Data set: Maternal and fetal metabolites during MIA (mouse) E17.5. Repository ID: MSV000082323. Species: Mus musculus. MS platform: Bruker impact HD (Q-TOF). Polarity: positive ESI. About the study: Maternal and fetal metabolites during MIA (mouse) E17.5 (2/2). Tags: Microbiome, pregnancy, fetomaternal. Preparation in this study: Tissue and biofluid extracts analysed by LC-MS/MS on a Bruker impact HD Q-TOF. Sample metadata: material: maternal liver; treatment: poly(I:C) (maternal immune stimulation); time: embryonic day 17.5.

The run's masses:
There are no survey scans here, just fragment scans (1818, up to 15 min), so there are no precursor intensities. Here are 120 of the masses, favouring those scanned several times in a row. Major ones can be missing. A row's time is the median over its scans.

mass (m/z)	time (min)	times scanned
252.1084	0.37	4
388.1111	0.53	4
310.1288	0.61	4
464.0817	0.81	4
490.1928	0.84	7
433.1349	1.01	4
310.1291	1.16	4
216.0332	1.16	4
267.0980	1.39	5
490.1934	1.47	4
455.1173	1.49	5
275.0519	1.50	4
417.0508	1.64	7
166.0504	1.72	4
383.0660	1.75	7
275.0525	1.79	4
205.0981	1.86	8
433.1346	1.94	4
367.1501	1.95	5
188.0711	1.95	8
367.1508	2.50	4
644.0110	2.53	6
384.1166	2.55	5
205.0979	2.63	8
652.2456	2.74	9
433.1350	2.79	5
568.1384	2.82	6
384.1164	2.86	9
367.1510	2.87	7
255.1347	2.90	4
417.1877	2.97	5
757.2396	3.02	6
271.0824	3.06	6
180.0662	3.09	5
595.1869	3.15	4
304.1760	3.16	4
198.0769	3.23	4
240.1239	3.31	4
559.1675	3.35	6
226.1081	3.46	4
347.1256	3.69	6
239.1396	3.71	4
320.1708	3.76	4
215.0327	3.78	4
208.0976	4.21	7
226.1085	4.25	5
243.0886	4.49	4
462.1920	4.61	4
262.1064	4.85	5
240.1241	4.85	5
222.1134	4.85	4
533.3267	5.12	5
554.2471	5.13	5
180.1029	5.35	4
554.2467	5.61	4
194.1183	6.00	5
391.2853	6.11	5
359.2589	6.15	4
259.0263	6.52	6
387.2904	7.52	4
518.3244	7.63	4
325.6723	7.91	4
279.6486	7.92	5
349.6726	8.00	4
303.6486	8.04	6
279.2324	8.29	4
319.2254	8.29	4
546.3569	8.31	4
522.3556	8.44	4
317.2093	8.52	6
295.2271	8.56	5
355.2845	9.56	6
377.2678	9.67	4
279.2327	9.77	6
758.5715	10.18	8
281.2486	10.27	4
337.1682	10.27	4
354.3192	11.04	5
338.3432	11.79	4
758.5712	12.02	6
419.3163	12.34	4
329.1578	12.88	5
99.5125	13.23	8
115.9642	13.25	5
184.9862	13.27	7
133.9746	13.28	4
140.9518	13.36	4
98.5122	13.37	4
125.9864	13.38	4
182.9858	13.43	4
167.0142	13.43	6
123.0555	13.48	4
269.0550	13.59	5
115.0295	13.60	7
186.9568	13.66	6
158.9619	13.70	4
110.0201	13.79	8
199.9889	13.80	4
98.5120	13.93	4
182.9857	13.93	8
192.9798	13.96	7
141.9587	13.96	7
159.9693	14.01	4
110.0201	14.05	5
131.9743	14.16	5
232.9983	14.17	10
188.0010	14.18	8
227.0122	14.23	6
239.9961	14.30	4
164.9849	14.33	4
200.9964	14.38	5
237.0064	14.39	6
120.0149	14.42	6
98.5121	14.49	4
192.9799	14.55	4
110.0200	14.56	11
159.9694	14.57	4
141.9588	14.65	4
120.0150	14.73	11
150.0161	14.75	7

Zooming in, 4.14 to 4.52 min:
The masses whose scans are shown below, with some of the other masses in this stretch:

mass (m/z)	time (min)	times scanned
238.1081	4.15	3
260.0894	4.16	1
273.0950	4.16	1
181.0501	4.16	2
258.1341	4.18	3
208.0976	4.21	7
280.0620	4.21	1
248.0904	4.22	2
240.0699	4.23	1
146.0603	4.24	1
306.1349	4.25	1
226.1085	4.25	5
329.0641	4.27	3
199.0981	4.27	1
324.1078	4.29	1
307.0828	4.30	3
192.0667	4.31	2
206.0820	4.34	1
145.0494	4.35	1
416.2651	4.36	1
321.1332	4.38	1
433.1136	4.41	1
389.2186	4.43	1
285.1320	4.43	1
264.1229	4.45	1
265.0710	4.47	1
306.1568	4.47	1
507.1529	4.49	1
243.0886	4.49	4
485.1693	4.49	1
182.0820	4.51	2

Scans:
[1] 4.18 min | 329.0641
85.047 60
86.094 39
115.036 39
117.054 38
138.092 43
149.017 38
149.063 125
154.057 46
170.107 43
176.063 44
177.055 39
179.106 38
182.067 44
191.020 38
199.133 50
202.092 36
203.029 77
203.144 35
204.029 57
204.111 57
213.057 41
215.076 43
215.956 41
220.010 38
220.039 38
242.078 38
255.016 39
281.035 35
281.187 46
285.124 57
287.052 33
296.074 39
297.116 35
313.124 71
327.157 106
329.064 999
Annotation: Tentative composition C15H14NaO7+. This ion alone may not settle the call.

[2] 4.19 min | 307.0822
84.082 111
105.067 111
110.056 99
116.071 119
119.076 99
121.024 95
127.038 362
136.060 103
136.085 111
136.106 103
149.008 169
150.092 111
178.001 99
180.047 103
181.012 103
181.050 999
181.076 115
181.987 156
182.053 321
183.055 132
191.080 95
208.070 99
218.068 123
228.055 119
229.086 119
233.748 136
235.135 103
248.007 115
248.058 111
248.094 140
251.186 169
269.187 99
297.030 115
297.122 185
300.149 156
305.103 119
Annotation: By mass alone: 116.071 C5H10NO2+, 84.082 C5H10N+. No confident formula. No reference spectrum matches.

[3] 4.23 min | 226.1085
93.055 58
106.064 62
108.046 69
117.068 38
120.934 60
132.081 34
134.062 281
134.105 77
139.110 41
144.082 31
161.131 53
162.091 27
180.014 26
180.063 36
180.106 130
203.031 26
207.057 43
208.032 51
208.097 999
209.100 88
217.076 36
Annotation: C11H16NO4+; most likely C11H15NO4 as [M+H]+. No structure assigned. This scan alone may not settle the call. (p = 0.91).
Peak assignments:
208.097 = C11H14NO3+ loss of H2O
108.046 = C6H6NO+
106.064 = C7H8N+
93.055 = C3H9O3+

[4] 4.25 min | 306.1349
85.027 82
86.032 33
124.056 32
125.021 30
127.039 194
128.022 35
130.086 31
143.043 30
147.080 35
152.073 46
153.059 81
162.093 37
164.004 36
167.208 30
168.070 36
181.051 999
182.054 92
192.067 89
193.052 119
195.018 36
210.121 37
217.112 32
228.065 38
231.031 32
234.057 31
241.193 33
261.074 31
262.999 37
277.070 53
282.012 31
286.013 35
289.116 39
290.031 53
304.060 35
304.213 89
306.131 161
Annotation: Formula candidates: C16H20NO5+, score 0.59. Assuming C16H20NO5+: peaks explained: 192.067 C10H10NO3+, 181.051 C9H9O4+, 127.039 C6H7O3+, 85.027 C4H5O2+. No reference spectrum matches.

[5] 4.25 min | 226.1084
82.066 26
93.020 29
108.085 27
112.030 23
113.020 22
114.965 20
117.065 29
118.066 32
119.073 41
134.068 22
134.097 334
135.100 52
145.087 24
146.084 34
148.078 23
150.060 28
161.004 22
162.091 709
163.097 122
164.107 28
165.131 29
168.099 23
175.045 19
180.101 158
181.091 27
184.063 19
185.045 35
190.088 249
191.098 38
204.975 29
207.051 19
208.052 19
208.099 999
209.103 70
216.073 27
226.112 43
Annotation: Tentative composition C11H16NO4+. This ion alone may not settle the call.

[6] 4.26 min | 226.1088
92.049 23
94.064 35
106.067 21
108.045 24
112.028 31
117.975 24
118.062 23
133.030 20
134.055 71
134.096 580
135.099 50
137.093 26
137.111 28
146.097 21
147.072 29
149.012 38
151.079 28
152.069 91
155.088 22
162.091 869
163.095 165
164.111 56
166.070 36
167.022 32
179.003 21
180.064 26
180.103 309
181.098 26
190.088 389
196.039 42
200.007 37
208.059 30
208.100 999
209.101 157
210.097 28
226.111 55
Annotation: Tentative composition C11H16NO4+. This ion alone may not settle the call. (p = 0.86).
Peak assignments:
190.088 = C11H12NO2+ loss of 2 H2O
180.103 = C10H14NO2+ loss of CH2O2
162.091 = C10H12NO+ loss of CH2O2 + H2O
134.096 = C9H12N+ loss of C2H4O4

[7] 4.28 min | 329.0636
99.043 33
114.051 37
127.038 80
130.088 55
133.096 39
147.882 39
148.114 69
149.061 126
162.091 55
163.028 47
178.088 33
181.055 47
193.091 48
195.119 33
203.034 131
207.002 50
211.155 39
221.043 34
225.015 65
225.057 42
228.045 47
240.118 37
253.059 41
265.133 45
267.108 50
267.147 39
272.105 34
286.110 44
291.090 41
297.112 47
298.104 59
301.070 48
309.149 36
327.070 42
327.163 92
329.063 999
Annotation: Tentative composition C15H14NaO7+. This ion alone may not settle the call.

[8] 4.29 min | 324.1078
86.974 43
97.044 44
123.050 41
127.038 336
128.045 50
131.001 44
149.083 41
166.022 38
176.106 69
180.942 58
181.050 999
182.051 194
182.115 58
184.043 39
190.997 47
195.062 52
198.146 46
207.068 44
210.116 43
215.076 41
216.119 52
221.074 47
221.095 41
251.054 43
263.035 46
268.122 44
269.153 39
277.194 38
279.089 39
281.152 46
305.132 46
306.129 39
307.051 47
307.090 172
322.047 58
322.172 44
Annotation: Tentative composition C15H18NO7+. (p = 0.86).
Peak assignments:
251.054 = C12H11O6+ loss of C3H7NO
181.050 = C9H9O4+
176.106 = C11H14NO+
127.038 = C6H7O3+

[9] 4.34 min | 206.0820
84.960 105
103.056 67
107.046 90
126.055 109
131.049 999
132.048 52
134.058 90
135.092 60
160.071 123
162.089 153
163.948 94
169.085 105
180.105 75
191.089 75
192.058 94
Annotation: Tentatively N-Cinnamoylglycine, O=C(O)CNC(=O)C=Cc1ccccc1 (C11H11NO3, [M+H]+). (p = 0.52).
Peak assignments:
131.049 = C9H7O+ loss of C2H5NO2
126.055 = C6H8NO2+ loss of C5H4O
Ranked candidates for C11H11NO3 [M+H]+:
N-Cinnamoylglycine, O=C(O)CNC(=O)C=Cc1ccccc1, p=0.52
not listed, p=0.48

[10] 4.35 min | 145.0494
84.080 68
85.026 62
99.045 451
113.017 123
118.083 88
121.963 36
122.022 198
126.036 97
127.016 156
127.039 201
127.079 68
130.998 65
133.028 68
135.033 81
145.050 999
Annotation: Precursor loses H2O to 127.039, CH2O2 to 99.045. No confident formula. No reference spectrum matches.

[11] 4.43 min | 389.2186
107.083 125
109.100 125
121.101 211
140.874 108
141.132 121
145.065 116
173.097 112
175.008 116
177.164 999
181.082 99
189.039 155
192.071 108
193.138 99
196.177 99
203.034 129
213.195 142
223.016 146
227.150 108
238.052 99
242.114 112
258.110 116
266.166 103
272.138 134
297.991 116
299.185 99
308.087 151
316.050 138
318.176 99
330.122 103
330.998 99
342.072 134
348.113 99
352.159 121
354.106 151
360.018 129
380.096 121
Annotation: Tentative composition C19H33O8+.

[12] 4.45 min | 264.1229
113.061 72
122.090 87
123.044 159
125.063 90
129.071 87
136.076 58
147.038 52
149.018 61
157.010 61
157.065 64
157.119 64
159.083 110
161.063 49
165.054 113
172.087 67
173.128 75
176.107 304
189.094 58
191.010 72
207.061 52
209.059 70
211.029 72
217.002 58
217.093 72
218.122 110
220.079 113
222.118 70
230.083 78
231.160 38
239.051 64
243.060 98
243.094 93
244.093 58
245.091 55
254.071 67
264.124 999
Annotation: Tentative composition C14H18NO4+.

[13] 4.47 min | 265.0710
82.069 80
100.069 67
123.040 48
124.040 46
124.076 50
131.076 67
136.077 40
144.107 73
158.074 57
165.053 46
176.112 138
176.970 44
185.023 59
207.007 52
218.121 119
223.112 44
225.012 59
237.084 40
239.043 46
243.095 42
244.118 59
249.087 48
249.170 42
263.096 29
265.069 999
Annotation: The ion is C12H10N4NaO2+. This ion alone may not settle the call.

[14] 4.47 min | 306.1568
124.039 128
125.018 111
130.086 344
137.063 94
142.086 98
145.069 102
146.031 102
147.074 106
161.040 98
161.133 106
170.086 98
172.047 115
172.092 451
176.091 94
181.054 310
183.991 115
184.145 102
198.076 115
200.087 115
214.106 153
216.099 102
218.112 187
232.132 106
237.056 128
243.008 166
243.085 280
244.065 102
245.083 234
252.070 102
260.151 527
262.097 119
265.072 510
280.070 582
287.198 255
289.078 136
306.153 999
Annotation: Precursor loses CH2O2 to 260.151. By mass alone: 161.133 C12H17+. No confident formula. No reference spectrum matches.

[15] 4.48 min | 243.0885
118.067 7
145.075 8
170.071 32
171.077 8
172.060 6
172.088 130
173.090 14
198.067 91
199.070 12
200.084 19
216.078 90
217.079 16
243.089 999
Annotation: [M+H]+ of lumichrome (C12H10N4O2); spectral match. Cc1cc2nc3nc(O)nc(O)c3nc2cc1C.
Peak assignments:
243.089 = C12H11N4O2+ (precursor)
216.078 = C11H10N3O2+ loss of HCN
198.067 = C11H8N3O+ loss of CH3NO
172.088 = C10H10N3+ loss of C2HNO2
170.071 = C10H8N3+ loss of C2H3NO2
145.075 = C9H9N2+ loss of C3H2N2O2

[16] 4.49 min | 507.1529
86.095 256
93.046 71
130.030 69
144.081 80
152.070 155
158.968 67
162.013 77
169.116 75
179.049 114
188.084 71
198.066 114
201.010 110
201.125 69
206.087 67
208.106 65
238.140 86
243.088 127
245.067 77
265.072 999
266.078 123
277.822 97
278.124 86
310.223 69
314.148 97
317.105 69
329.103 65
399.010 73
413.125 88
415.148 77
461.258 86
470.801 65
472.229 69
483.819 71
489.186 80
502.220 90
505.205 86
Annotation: Appears at about the same time as scan 15, and the two masses fit one molecule, C12H10N4O2, as [M+H]+ there and [2M+Na]+ here. [2M+Na]+ of C12H10N4O2, probably lumichrome, Cc1cc2nc3[nH]c(=O)[nH]c(=O)c3nc2cc1C. (p = 0.75). Likely class: Pteridines and derivatives. This ion alone may not settle the call.
Peak assignments:
179.049 = C13H7O+
144.081 = C10H10N+
93.046 = C5H5N2+

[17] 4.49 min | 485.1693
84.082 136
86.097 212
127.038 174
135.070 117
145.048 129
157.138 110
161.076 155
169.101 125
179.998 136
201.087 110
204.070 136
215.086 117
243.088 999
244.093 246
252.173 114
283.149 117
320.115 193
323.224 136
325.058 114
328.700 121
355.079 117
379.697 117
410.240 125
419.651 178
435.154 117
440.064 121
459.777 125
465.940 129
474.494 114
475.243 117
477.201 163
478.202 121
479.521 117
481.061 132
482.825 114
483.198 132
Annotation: Comes out with scan 15, and the two masses fit one molecule, C12H10N4O2, as [M+H]+ there and [2M+H]+ here. That would make the ion C24H21N8O4+.

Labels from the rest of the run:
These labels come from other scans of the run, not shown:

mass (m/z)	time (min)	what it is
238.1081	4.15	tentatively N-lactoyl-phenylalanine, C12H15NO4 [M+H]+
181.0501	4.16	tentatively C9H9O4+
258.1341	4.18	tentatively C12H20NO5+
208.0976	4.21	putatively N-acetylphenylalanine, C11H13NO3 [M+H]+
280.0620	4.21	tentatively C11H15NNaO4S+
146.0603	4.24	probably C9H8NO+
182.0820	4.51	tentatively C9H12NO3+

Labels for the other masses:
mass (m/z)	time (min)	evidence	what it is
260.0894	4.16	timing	probably [M+Na]+ of the molecule that gives 238.1081 (tentatively N-lactoyl-phenylalanine)
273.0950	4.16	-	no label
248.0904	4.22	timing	probably [M+Na]+ of the molecule that gives 226.1085 (C11H15NO4)
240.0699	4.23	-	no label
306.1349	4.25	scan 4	no label
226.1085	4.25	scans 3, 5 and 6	probably C11H15NO4 [M+H]+
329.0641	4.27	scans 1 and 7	tentatively C15H14NaO7+
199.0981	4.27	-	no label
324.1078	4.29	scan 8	tentatively C15H18NO7+
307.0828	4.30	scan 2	no label
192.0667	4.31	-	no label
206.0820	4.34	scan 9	tentatively N-Cinnamoylglycine, C11H11NO3 [M+H]+
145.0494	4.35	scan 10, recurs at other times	no label (perhaps background, or a peak's tail)
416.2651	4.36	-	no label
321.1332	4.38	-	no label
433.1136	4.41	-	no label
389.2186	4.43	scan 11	tentatively C19H33O8+
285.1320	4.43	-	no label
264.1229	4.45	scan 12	tentatively C14H18NO4+
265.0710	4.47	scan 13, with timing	probably [M+Na]+ of the molecule that gives 243.0886 (putatively lumichrome)
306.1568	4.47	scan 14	no label
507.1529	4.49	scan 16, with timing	probably [2M+Na]+ of the molecule that gives 243.0886 (putatively lumichrome)
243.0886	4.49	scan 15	putatively lumichrome, C12H10N4O2 [M+H]+
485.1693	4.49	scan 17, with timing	probably [2M+H]+ of the molecule that gives 243.0886 (putatively lumichrome)

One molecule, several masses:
- At 4.15 min, 2 masses probably come from one molecule, tentatively N-lactoyl-phenylalanine (C12H15NO4): 238.1081 [M+H]+ and 260.0894 [M+Na]+.
- At 4.25 min, 2 masses probably come from one molecule, C11H15NO4: 226.1085 [M+H]+ and 248.0904 [M+Na]+.
- At 4.49 min, 4 masses probably come from one molecule, putatively lumichrome (C12H10N4O2): 243.0886 [M+H]+, 265.0710 [M+Na]+, 485.1693 [2M+H]+ and 507.1529 [2M+Na]+.